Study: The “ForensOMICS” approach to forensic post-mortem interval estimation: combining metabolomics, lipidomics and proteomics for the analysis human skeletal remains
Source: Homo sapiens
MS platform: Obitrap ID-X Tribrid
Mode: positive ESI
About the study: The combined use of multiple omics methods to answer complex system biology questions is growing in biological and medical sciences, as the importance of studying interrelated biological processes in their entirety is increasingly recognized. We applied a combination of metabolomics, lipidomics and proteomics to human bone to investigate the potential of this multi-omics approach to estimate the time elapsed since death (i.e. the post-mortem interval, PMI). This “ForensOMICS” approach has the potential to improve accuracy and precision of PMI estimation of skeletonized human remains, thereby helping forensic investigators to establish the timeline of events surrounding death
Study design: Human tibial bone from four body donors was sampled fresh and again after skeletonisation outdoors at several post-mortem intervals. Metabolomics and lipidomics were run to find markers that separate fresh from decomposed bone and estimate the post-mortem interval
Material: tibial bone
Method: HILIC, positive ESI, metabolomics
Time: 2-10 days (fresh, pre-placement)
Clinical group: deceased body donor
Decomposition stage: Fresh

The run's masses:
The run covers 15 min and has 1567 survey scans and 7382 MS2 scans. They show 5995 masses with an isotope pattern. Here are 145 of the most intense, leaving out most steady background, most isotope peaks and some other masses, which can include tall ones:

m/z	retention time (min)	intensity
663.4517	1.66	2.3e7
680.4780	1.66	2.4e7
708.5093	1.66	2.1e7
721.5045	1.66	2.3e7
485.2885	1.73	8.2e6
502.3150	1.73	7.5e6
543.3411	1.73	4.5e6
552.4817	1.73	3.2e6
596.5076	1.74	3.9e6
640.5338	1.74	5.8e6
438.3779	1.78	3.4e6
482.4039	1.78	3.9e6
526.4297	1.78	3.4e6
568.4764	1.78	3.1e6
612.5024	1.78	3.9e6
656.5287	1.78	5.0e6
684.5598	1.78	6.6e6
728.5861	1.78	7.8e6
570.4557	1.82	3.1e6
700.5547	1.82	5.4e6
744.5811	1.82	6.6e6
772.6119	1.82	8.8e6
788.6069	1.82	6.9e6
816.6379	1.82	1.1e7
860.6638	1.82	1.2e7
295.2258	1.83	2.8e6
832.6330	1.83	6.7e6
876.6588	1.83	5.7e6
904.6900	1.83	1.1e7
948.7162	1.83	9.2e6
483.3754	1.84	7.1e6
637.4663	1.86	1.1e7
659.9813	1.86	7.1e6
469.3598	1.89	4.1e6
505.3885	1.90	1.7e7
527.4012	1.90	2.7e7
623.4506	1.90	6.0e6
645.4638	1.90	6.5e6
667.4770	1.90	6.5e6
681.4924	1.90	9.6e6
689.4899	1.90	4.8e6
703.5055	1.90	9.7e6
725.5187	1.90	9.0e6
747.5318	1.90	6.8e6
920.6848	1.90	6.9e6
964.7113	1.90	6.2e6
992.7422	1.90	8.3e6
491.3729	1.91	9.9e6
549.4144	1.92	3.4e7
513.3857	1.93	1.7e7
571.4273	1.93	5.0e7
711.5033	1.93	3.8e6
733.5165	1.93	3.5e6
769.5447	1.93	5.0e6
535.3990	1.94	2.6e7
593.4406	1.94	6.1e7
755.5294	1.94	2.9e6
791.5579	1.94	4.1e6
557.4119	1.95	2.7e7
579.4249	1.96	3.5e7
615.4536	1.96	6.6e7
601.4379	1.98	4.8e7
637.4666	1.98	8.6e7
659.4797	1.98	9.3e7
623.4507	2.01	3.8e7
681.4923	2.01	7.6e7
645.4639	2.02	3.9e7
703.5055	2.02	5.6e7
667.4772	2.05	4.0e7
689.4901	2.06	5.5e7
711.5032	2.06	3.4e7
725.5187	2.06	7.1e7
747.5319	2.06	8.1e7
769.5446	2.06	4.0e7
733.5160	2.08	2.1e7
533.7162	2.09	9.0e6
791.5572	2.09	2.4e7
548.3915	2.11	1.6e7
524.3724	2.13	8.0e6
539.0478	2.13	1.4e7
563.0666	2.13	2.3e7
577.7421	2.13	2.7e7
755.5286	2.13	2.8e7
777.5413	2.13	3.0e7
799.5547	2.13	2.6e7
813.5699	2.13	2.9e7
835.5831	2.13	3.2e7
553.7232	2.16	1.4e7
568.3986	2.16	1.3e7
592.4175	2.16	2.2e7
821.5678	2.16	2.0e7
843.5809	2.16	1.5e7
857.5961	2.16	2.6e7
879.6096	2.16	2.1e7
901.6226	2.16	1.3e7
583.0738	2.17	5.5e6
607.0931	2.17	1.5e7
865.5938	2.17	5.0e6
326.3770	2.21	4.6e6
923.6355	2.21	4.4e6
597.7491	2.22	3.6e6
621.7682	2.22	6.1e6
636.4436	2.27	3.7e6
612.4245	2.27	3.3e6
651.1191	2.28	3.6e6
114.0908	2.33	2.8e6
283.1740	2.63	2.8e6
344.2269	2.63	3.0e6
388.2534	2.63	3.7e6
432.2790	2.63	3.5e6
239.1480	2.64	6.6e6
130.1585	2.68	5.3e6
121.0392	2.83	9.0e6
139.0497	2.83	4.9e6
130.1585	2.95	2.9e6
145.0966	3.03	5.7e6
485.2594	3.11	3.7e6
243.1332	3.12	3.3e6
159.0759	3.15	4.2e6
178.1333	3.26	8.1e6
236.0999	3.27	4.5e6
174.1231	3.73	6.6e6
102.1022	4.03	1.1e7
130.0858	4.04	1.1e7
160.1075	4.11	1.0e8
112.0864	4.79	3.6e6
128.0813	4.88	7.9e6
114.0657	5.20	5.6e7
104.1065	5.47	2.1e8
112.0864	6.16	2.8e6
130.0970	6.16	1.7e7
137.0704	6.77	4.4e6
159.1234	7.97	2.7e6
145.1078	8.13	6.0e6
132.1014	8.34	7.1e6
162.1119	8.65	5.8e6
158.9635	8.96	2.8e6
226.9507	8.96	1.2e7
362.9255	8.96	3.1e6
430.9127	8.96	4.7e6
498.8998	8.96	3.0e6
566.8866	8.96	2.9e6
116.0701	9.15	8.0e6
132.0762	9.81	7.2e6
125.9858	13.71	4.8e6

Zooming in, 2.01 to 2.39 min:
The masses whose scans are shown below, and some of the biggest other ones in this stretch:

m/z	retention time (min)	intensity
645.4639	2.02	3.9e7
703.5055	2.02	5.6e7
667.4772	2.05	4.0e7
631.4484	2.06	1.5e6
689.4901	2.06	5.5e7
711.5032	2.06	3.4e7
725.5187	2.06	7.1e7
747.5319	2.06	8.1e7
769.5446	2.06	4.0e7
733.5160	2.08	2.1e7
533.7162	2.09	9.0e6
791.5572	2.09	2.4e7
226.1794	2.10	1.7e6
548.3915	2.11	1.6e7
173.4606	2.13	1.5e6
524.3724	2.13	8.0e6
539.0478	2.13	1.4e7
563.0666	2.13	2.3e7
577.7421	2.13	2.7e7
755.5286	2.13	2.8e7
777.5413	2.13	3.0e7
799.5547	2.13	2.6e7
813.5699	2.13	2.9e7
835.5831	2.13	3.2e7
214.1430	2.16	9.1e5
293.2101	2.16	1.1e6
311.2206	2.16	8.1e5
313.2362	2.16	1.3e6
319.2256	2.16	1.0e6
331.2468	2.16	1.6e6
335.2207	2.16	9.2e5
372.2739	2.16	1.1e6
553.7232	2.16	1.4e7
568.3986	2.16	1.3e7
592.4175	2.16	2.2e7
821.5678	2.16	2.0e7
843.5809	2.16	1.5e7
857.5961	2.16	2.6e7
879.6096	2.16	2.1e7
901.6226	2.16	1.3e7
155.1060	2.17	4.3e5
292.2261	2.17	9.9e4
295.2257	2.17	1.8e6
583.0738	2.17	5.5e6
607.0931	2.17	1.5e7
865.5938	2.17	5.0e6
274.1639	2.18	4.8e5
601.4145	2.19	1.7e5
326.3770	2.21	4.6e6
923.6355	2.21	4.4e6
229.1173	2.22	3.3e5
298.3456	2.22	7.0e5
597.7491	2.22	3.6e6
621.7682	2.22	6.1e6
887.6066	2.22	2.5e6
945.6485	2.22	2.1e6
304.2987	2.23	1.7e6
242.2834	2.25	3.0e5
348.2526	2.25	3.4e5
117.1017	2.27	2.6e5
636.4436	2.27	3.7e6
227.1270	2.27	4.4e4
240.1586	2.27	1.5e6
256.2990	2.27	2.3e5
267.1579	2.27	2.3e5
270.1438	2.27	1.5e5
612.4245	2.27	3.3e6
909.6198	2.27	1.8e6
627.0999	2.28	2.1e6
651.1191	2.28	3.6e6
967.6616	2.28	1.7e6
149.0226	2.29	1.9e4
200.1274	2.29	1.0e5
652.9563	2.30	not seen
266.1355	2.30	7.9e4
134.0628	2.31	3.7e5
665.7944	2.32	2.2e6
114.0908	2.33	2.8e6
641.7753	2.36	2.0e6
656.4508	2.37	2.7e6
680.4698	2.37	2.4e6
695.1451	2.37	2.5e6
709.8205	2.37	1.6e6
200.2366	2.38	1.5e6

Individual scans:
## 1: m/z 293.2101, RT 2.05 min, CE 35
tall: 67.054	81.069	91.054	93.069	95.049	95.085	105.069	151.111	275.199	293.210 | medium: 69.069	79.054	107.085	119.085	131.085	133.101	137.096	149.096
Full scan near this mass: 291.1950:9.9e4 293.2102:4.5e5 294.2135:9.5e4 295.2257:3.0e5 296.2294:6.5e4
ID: The ion is C18H29O3+. Likely class: Fatty Acyls.
Peak formulas, by exact mass:
  293.210: precursor
  275.199: C18H27O2+
  151.111: C10H15O+
  149.096: C10H13O+
  137.096: C9H13O+
  133.101: C10H13+
  131.085: C10H11+
  119.085: C9H11+
  107.085: C8H11+
  105.069: C8H9+
  95.085: C7H11+
  95.049: C6H7O+
  93.069: C7H9+
  91.054: C7H7+
  81.069: C6H9+
  79.054: C6H7+
  69.069: C5H9+
  67.054: C5H7+

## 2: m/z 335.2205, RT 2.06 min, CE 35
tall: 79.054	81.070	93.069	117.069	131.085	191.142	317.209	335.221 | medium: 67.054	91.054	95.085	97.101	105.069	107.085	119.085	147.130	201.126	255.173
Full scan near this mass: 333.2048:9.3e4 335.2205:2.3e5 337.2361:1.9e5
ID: The ion is C20H31O4+. Likely class: Fatty Acyls.
Peak formulas, by exact mass:
  335.221: precursor
  317.209: C20H29O3+
  255.173: C18H23O+
  201.126: C14H17O+
  191.142: C13H19O+
  131.085: C10H11+
  119.085: C9H11+
  117.069: C9H9+
  107.085: C8H11+
  105.069: C8H9+
  97.101: C7H13+
  95.085: C7H11+
  93.069: C7H9+
  91.054: C7H7+
  81.070: C6H9+
  79.054: C6H7+
  67.054: C5H7+

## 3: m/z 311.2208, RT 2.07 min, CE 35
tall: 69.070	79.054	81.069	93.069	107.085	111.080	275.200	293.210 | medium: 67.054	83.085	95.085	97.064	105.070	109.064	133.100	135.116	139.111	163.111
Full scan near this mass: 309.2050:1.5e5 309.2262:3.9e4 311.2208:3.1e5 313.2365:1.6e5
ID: The ion is C18H31O4+. Likely class: Fatty Acyls.
Peak formulas, by exact mass:
  293.210: C18H29O3+
  275.200: C18H27O2+
  163.111: C11H15O+
  139.111: C9H15O+
  135.116: C10H15+
  133.100: C10H13+
  111.080: C7H11O+
  109.064: C7H9O+
  107.085: C8H11+
  105.070: C8H9+
  97.064: C6H9O+
  95.085: C7H11+
  93.069: C7H9+
  83.085: C6H11+
  81.069: C6H9+
  79.054: C6H7+
  69.070: C5H9+
  67.054: C5H7+

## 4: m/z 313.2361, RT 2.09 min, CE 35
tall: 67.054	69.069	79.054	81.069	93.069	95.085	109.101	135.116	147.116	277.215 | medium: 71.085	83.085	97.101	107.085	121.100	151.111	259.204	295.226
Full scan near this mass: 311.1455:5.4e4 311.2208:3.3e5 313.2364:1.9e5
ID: The ion is C18H33O4+.
Peak formulas, by exact mass:
  295.226: C18H31O3+
  277.215: C18H29O2+
  259.204: C18H27O+
  151.111: C10H15O+
  147.116: C11H15+
  135.116: C10H15+
  121.100: C9H13+
  109.101: C8H13+
  107.085: C8H11+
  97.101: C7H13+
  95.085: C7H11+
  93.069: C7H9+
  83.085: C6H11+
  81.069: C6H9+
  79.054: C6H7+
  71.085: C5H11+
  69.069: C5H9+
  67.054: C5H7+

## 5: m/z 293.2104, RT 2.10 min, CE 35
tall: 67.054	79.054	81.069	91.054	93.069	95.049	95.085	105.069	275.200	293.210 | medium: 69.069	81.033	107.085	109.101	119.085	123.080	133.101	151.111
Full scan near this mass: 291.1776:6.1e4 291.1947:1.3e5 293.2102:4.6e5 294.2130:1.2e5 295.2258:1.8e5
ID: Comes out with scan 3, which has this ion among its fragments, so it may be a piece broken off in the ion source. Going by this scan only: The ion is C18H29O3+. Likely class: Fatty Acyls.
Peak formulas, by exact mass:
  293.210: precursor
  275.200: C18H27O2+
  151.111: C10H15O+
  133.101: C10H13+
  123.080: C8H11O+
  119.085: C9H11+
  109.101: C8H13+
  107.085: C8H11+
  105.069: C8H9+
  95.085: C7H11+
  95.049: C6H7O+
  93.069: C7H9+
  91.054: C7H7+
  81.069: C6H9+
  81.033: C5H5O+
  79.054: C6H7+
  69.069: C5H9+
  67.054: C5H7+

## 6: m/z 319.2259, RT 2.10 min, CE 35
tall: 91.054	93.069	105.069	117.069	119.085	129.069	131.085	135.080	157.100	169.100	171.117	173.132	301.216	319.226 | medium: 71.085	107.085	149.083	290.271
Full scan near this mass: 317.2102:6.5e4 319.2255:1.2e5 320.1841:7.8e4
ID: The ion is C20H31O3+. Likely class: Fatty Acyls.
Peak formulas, by exact mass:
  319.226: precursor
  173.132: C13H17+
  171.117: C13H15+
  169.100: C13H13+
  157.100: C12H13+
  135.080: C9H11O+
  131.085: C10H11+
  129.069: C10H9+
  119.085: C9H11+
  117.069: C9H9+
  107.085: C8H11+
  105.069: C8H9+
  93.069: C7H9+
  91.054: C7H7+
  71.085: C5H11+
Candidates, with the chance of each:
  PGB1, CCCCCC(O)C=CC1=C(CCCCCCC(=O)O)C(=O)CC1 as [M+H-H2O]+, p=0.31
  Prostaglandin F2-alpha 1,11-lactone, CCCCCC(O)C=CC1C2CC(O)C1CC=CCCCC(=O)O2 as [M+H-H2O]+, p=0.04
  C=C1CC23CC(=O)C4C(CO)(CO)CCCC4(C)C2CCC1C3 as [M+H]+, p=0.04
  something else, p=0.61

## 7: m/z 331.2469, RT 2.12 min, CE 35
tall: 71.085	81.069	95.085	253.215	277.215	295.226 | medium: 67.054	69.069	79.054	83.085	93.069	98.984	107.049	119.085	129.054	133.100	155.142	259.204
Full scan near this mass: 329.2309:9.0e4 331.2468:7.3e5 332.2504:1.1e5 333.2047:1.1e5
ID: Ion C18H35O5+, likely [M+H]+ of C18H34O5; structure open.
Peak formulas, by exact mass:
  295.226: C18H31O3+
  277.215: C18H29O2+
  259.204: C18H27O+
  253.215: C16H29O2+
  155.142: C10H19O+
  133.100: C10H13+
  129.054: C6H9O3+
  119.085: C9H11+
  107.049: C7H7O+
  95.085: C7H11+
  93.069: C7H9+
  83.085: C6H11+
  81.069: C6H9+
  79.054: C6H7+
  71.085: C5H11+
  69.069: C5H9+
  67.054: C5H7+

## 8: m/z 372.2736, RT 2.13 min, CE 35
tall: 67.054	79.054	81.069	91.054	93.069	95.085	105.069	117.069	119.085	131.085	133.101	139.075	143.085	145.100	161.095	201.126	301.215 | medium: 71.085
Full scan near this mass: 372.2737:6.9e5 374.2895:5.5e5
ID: Ion C20H38NO5+, likely [M+NH4]+ of C20H34O5; structure open. Likely class: Fatty Acyls.
Peak formulas, by exact mass:
  301.215: C20H29O2+
  201.126: C14H17O+
  161.095: C11H13O+
  145.100: C11H13+
  143.085: C11H11+
  139.075: C8H11O2+
  133.101: C10H13+
  131.085: C10H11+
  119.085: C9H11+
  117.069: C9H9+
  105.069: C8H9+
  95.085: C7H11+
  93.069: C7H9+
  91.054: C7H7+
  81.069: C6H9+
  79.054: C6H7+
  71.085: C5H11+
  67.054: C5H7+
Candidates for C20H34O5 [M+NH4]+, with the chance of each:
  13,14-dihydro-15-keto-PGF2alpha (LMFA03010027), CCCCCC(=O)CCC1C(O)CC(O)C1CC=CCCCC(=O)O, p=0.36
  something else, p=0.64

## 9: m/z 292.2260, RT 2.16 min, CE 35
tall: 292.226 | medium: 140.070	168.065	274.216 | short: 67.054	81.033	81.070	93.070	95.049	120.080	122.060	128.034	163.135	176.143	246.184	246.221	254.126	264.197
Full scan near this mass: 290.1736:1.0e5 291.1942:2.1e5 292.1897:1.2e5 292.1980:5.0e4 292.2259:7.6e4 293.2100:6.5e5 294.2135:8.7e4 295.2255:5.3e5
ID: The ion is C18H30NO2+.
Peak formulas, by exact mass:
  292.226: precursor
  274.216: C18H28NO+
  246.221: C17H28N+
  246.184: C16H24NO+
  176.143: C12H18N+
  163.135: C11H17N+•
  140.070: C7H10NO2+
  122.060: C7H8NO+
  120.080: C8H10N+
  95.049: C6H7O+
  93.070: C7H9+
  81.070: C6H9+
  81.033: C5H5O+
  67.054: C5H7+

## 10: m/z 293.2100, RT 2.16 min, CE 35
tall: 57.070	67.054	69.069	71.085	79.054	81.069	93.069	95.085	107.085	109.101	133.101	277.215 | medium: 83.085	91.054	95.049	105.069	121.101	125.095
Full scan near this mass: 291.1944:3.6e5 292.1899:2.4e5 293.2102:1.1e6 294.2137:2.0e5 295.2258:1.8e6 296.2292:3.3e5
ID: Appears at about the same time as scan 3, which has this ion among its fragments, so it may be a piece broken off in the ion source. Without that clue: The ion is C18H29O3+.
Peak formulas, by exact mass:
  133.101: C10H13+
  125.095: C8H13O+
  121.101: C9H13+
  109.101: C8H13+
  107.085: C8H11+
  105.069: C8H9+
  95.085: C7H11+
  95.049: C6H7O+
  93.069: C7H9+
  91.054: C7H7+
  83.085: C6H11+
  81.069: C6H9+
  79.054: C6H7+
  71.085: C5H11+
  69.069: C5H9+
  67.054: C5H7+
  57.070: C4H9+

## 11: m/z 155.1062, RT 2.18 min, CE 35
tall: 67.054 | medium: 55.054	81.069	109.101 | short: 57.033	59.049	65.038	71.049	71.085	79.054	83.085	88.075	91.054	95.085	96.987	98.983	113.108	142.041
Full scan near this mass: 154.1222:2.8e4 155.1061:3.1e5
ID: The ion is C9H15O2+.
Peak formulas, by exact mass:
  109.101: C8H13+
  95.085: C7H11+
  91.054: C7H7+
  83.085: C6H11+
  81.069: C6H9+
  79.054: C6H7+
  71.049: C4H7O+
  67.054: C5H7+
  57.033: C3H5O+
  55.054: C4H7+

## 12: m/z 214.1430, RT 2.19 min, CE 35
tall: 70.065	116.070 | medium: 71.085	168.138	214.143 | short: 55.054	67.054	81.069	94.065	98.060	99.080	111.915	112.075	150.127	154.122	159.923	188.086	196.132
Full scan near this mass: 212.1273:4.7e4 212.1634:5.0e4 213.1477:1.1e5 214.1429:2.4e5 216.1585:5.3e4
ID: Ion C11H20NO3+, likely [M+H]+ of C11H19NO3; structure open. Likely class: Carboxylic acids and derivatives.
Peak formulas, by exact mass:
  214.143: precursor
  196.132: C11H18NO2+
  168.138: C10H18NO+
  150.127: C10H16N+
  116.070: C5H10NO2+
  112.075: C6H10NO+
  99.080: C6H11O+
  98.060: C5H8NO+
  81.069: C6H9+
  71.085: C5H11+
  70.065: C4H8N+
  67.054: C5H7+
  55.054: C4H7+
Candidates for C11H19NO3 [M+H]+, with the chance of each:
  1-(4-methylpentanoyl)pyrrolidine-2-carboxylic acid, CC(C)CCC(=O)N1CCCC1C(=O)O (in silico), p=0.11
  1-hexanoylpyrrolidine-2-carboxylic acid, CCCCCC(=O)N1CCCC1C(=O)O, p=0.08
  something else, p=0.81

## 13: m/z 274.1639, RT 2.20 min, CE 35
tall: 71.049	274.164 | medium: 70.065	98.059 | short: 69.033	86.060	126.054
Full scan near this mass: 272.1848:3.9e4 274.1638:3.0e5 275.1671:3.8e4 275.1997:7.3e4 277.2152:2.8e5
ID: The ion is C13H24NO5+.
Peak formulas, by exact mass:
  274.164: precursor
  126.054: C6H8NO2+
  98.059: C5H8NO+
  86.060: C4H8NO+
  71.049: C4H7O+
  70.065: C4H8N+
  69.033: C4H5O+

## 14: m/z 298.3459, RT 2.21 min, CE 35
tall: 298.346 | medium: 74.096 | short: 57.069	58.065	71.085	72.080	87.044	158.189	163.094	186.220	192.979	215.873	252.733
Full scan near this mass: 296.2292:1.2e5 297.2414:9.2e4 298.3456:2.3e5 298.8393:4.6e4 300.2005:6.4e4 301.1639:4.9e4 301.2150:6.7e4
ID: The ion is C20H44N+. Likely class: Organonitrogen compounds.
Peak formulas, by exact mass:
  298.346: precursor
  186.220: C12H28N+
  158.189: C10H24N+
  74.096: C4H12N+
  72.080: C4H10N+
  71.085: C5H11+
  58.065: C3H8N+
  57.069: C4H9+

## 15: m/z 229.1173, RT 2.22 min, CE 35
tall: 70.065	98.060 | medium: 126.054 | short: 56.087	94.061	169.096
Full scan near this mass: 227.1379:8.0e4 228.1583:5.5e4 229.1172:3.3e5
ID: Ion C10H17N2O4+, likely [M+H]+ of C10H16N2O4; structure open. Likely class: Carboxylic acids and derivatives.
Peak formulas, by exact mass:
  169.096: C8H13N2O2+
  126.054: C6H8NO2+
  98.060: C5H8NO+
  70.065: C4H8N+
Candidates for C10H16N2O4 [M+H]+, with the chance of each:
  methyl 2-[[2-(2-oxopyrrolidin-1-yl)acetyl]amino]propanoate, COC(=O)C(C)NC(=O)CN1CCCC1=O, p=0.08
  COC(=O)C(C)NC(=O)C1CCCN1C=O (in silico), p=0.05
  something else, p=0.87

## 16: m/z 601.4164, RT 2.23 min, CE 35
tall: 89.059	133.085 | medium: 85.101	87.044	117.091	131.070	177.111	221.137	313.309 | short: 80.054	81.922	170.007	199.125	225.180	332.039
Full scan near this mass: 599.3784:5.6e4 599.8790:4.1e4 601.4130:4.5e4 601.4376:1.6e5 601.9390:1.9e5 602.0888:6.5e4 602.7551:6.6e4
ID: Formula candidates: C28H62N2O9P+ 0.70. The first would be C28H61N2O9P as [M+H]+. If C28H62N2O9P+: fragments: 313.309 C20H41O2+, 221.137 C10H21O5+, 177.111 C8H17O4+, 170.007 C6H4NO5+, 133.085 C6H13O3+, 131.070 C6H11O3+, 117.091 C6H13O2+, 89.059 C4H9O2+, 87.044 C4H7O2+, 85.101 C6H13+. The spectrum may be mixed.

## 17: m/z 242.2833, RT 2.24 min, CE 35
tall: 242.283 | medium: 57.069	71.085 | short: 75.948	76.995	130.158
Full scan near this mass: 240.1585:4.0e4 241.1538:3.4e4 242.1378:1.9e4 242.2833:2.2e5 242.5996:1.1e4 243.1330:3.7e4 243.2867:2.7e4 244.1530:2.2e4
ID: The ion is C16H36N+. Likely class: Organonitrogen compounds.
Peak formulas, by exact mass:
  242.283: precursor
  130.158: C8H20N+
  71.085: C5H11+
  57.069: C4H9+

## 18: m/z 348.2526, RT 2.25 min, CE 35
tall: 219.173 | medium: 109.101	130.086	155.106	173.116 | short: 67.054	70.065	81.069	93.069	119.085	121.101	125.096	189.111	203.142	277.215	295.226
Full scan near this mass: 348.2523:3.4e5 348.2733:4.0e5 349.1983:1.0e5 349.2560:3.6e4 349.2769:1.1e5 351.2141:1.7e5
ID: Best ion formula, uncertain: C21H34NO3+. The spectrum may be mixed.
Peak formulas, by exact mass:
  277.215: C18H29O2+
  219.173: C15H23O+
  203.142: C14H19O+
  173.116: C9H17O3+
  155.106: C9H15O2+
  130.086: C6H12NO2+
  109.101: C8H13+
  67.054: C5H7+

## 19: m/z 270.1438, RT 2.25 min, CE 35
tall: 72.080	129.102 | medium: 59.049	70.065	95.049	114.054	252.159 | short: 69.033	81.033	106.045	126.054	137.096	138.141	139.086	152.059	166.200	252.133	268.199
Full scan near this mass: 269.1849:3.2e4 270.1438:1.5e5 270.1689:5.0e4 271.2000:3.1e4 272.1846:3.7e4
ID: Ion C12H20N3O4+, likely [M+H]+ of C12H19N3O4; structure open.
Peak formulas, by exact mass:
  252.133: C12H18N3O3+
  139.086: C7H11N2O+
  137.096: C9H13O+
  129.102: C6H13N2O+
  126.054: C6H8NO2+
  114.054: C5H8NO2+
  95.049: C6H7O+
  81.033: C5H5O+
  72.080: C4H10N+
  70.065: C4H8N+
  69.033: C4H5O+
  59.049: C3H7O+

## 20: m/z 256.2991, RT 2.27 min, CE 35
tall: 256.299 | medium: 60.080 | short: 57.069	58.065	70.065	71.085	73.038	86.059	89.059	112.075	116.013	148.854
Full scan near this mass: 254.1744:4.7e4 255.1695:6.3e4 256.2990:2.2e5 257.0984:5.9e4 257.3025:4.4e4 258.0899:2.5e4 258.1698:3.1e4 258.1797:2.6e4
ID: [M]+ of C17H38N; a weak lead is Trimethyltetradecylammonium, CCCCCCCCCCCCCC[N+](C)(C)C or something close to it. Likely class: Organonitrogen compounds.
Peak formulas, by exact mass:
  256.299: precursor
  71.085: C5H11+
  60.080: C3H10N+
  58.065: C3H8N+
  57.069: C4H9+

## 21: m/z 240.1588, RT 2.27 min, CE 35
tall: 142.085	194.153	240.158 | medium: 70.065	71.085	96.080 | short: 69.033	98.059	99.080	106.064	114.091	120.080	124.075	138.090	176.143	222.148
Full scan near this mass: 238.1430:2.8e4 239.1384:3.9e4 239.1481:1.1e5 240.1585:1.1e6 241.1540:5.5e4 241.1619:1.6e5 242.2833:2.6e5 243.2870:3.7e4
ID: Ion C13H22NO3+, likely [M+H]+ of C13H21NO3; structure open. Likely class: Carboxylic acids and derivatives.
Peak formulas, by exact mass:
  240.158: precursor
  194.153: C12H20NO+
  176.143: C12H18N+
  142.085: C7H12NO2+
  124.075: C7H10NO+
  114.091: C6H12NO+
  106.064: C7H8N+
  99.080: C6H11O+
  96.080: C6H10N+
  71.085: C5H11+
  70.065: C4H8N+

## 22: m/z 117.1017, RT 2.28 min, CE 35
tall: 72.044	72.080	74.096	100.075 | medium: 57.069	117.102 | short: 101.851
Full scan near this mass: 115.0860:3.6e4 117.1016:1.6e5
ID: Likely 1,1-diethylurea, CCN(CC)C(N)=O (C5H12N2O, [M+H]+). Likely class: Organic carbonic acids and derivatives.
Peak formulas, by exact mass:
  117.102: precursor
  100.075: C5H10NO+
  74.096: C4H12N+
  72.080: C4H10N+
  72.044: C3H6NO+
  57.069: C4H9+
Candidates for C5H12N2O [M+H]+, with the chance of each:
  1,1-diethylurea, CCN(CC)C(N)=O, p=0.73
  something else, p=0.27

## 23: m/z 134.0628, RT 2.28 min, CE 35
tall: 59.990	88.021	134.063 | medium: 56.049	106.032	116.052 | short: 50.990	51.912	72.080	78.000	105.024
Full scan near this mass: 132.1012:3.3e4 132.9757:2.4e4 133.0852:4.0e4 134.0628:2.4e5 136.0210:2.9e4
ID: Ion C5H12NOS+, likely [M+H]+ of C5H11NOS; structure open.
Peak formulas, by exact mass:
  134.063: precursor
  116.052: C5H10NS+
  106.032: C3H8NOS+
  88.021: C3H6NS+
  78.000: CH4NOS+
  72.080: C4H10N+
  59.990: CH2NS+
  56.049: C3H6N+
  50.990: H3OS+

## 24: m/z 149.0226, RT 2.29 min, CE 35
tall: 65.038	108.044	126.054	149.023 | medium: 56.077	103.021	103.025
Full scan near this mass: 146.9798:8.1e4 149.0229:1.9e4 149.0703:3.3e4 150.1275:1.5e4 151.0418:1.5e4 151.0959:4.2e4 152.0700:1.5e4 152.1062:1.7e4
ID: Best ion formula, uncertain: C8H5O3+. The spectrum may be mixed.

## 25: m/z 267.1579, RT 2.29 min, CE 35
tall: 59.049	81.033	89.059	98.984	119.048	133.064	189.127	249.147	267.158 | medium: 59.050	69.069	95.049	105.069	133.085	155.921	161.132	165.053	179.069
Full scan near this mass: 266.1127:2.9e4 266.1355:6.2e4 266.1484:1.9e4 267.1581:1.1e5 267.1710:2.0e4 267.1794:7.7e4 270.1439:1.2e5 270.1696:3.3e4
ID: Ion C15H23O4+, likely [M+H]+ of C15H22O4; structure open.
Peak formulas, by exact mass:
  267.158: precursor
  249.147: C15H21O3+
  189.127: C13H17O+
  179.069: C10H11O3+
  165.053: C9H9O3+
  161.132: C12H17+
  133.064: C9H9O+
  119.048: C8H7O+
  105.069: C8H9+
  95.049: C6H7O+
  81.033: C5H5O+
  69.069: C5H9+
  59.049: C3H7O+

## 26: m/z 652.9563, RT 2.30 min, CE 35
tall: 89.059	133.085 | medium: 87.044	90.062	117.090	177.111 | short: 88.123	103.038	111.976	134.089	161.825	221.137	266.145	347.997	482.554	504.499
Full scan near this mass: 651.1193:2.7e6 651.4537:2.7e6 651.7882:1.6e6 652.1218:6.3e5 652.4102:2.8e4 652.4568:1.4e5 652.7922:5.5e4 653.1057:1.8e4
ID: Unknown.

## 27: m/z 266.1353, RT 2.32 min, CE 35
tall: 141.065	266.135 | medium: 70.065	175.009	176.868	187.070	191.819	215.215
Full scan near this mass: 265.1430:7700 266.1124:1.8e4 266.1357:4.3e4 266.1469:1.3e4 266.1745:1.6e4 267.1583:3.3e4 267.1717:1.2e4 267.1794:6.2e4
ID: The ion is C12H21NNaO4+. This ion alone may not settle the call. Some main peaks are unassigned, so the spectrum may be mixed. The spectrum may be mixed.

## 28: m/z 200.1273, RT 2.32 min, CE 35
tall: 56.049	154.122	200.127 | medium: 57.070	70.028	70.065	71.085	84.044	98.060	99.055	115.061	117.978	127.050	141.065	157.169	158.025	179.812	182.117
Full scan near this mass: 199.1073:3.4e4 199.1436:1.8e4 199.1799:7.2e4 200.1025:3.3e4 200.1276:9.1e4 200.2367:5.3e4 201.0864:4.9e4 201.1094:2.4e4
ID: The ion is C10H18NO3+.
Peak formulas, by exact mass:
  200.127: precursor
  182.117: C10H16NO2+
  154.122: C9H16NO+
  98.060: C5H8NO+
  84.044: C4H6NO+
  71.085: C5H11+
  70.065: C4H8N+
  70.028: C3H4NO+
  57.070: C4H9+
  56.049: C3H6N+

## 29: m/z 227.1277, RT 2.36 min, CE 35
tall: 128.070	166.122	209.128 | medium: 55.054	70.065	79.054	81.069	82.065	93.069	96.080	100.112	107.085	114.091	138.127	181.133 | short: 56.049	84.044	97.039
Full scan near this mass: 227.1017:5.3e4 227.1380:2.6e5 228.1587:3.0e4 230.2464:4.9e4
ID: Unassigned. The spectrum may be mixed.

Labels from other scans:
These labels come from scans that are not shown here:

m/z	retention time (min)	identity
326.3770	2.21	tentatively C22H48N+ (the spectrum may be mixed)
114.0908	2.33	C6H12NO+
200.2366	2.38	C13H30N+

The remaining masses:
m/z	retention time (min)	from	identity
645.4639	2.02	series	probably an ethoxylated polymer, one of a series with steps of C2H4O
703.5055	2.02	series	probably an ethoxylated polymer, one of a series with steps of C2H4O
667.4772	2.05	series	probably an ethoxylated polymer, one of a series with steps of C2H4O
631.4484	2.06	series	probably an ethoxylated polymer, one of a series with steps of C2H4O
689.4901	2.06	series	probably an ethoxylated polymer, one of a series with steps of C2H4O
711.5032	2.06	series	probably an ethoxylated polymer, one of a series with steps of C2H4O
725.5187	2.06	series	probably an ethoxylated polymer, one of a series with steps of C2H4O
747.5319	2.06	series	probably an ethoxylated polymer, one of a series with steps of C2H4O
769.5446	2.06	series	probably an ethoxylated polymer, one of a series with steps of C2H4O
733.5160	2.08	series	probably an ethoxylated polymer, one of a series with steps of C2H4O
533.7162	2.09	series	probably an ethoxylated polymer, one of a series with steps of C2H4O
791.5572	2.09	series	probably an ethoxylated polymer, one of a series with steps of C2H4O
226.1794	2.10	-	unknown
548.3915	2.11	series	probably an ethoxylated polymer, one of a series with steps of C2H4O
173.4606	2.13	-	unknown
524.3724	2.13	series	probably an ethoxylated polymer, one of a series with steps of C2H4O
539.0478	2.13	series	probably an ethoxylated polymer, one of a series with steps of C2H4O
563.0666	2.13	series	probably an ethoxylated polymer, one of a series with steps of C2H4O
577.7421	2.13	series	probably an ethoxylated polymer, one of a series with steps of C2H4O
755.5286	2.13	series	probably an ethoxylated polymer, one of a series with steps of C2H4O
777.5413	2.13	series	probably an ethoxylated polymer, one of a series with steps of C2H4O
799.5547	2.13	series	probably an ethoxylated polymer, one of a series with steps of C2H4O
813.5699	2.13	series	probably an ethoxylated polymer, one of a series with steps of C2H4O
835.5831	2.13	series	probably an ethoxylated polymer, one of a series with steps of C2H4O
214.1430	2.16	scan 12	probably C11H19NO3 [M+H]+
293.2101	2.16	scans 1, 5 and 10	C18H29O3+
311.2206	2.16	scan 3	C18H31O4+
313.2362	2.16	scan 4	C18H33O4+
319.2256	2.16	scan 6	C20H31O3+
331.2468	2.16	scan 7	probably C18H34O5 [M+H]+
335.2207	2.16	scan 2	C20H31O4+, in a PEG-type series, so probably a contaminant
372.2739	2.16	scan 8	probably C20H34O5 [M+NH4]+
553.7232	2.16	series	probably an ethoxylated polymer, one of a series with steps of C2H4O
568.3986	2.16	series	probably an ethoxylated polymer, one of a series with steps of C2H4O
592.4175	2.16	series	probably an ethoxylated polymer, one of a series with steps of C2H4O
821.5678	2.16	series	probably an ethoxylated polymer, one of a series with steps of C2H4O
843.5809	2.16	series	probably an ethoxylated polymer, one of a series with steps of C2H4O
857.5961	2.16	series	probably an ethoxylated polymer, one of a series with steps of C2H4O
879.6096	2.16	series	probably an ethoxylated polymer, one of a series with steps of C2H4O
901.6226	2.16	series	probably an ethoxylated polymer, one of a series with steps of C2H4O
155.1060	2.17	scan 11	C9H15O2+
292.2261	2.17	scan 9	C18H30NO2+
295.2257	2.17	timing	probably [M+H-2H2O]+ of the molecule that gives 331.2468 (C18H34O5)
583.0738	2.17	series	probably an ethoxylated polymer, one of a series with steps of C2H4O
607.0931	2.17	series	probably an ethoxylated polymer, one of a series with steps of C2H4O
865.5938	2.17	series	probably an ethoxylated polymer, one of a series with steps of C2H4O
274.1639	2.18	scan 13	C13H24NO5+
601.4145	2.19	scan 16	unknown
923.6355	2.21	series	probably an ethoxylated polymer, one of a series with steps of C2H4O
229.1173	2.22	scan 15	probably C10H16N2O4 [M+H]+
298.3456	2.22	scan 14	C20H44N+
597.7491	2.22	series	probably an ethoxylated polymer, one of a series with steps of C2H4O
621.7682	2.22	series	probably an ethoxylated polymer, one of a series with steps of C2H4O
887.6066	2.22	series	probably an ethoxylated polymer, one of a series with steps of C2H4O
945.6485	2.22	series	probably an ethoxylated polymer, one of a series with steps of C2H4O
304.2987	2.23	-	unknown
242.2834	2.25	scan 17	C16H36N+
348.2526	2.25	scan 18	tentatively C21H34NO3+ (the spectrum may be mixed)
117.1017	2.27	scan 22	likely 1,1-diethylurea, C5H12N2O [M+H]+, usually a lab contaminant
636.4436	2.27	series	probably an ethoxylated polymer, one of a series with steps of C2H4O
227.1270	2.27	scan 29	unknown
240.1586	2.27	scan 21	probably C13H21NO3 [M+H]+
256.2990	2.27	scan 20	tentatively Trimethyltetradecylammonium or an isomer, C17H38N [M]+, usually a lab contaminant
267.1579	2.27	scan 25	probably C15H22O4 [M+H]+
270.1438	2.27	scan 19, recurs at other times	probably C12H19N3O4 [M+H]+ (perhaps background, or a peak's tail)
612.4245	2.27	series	probably an ethoxylated polymer, one of a series with steps of C2H4O
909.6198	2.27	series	probably an ethoxylated polymer, one of a series with steps of C2H4O
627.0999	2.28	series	probably an ethoxylated polymer, one of a series with steps of C2H4O
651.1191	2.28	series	probably an ethoxylated polymer, one of a series with steps of C2H4O
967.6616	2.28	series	probably an ethoxylated polymer, one of a series with steps of C2H4O
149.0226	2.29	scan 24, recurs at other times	tentatively C8H5O3+ (the spectrum may be mixed) (perhaps background, or a peak's tail)
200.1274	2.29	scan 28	C10H18NO3+
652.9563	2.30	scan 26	unknown
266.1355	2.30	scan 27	probably C12H21NNaO4+ (the spectrum may be mixed)
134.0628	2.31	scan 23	probably C5H11NOS [M+H]+
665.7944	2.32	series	probably an ethoxylated polymer, one of a series with steps of C2H4O
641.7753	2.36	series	probably an ethoxylated polymer, one of a series with steps of C2H4O
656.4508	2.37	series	probably an ethoxylated polymer, one of a series with steps of C2H4O
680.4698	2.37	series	probably an ethoxylated polymer, one of a series with steps of C2H4O
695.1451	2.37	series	probably an ethoxylated polymer, one of a series with steps of C2H4O
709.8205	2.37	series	probably an ethoxylated polymer, one of a series with steps of C2H4O

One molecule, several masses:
- At 2.16 min, 2 masses probably come from one molecule, C18H34O5: 331.2468 [M+H]+ and 295.2257 [M+H-2H2O]+.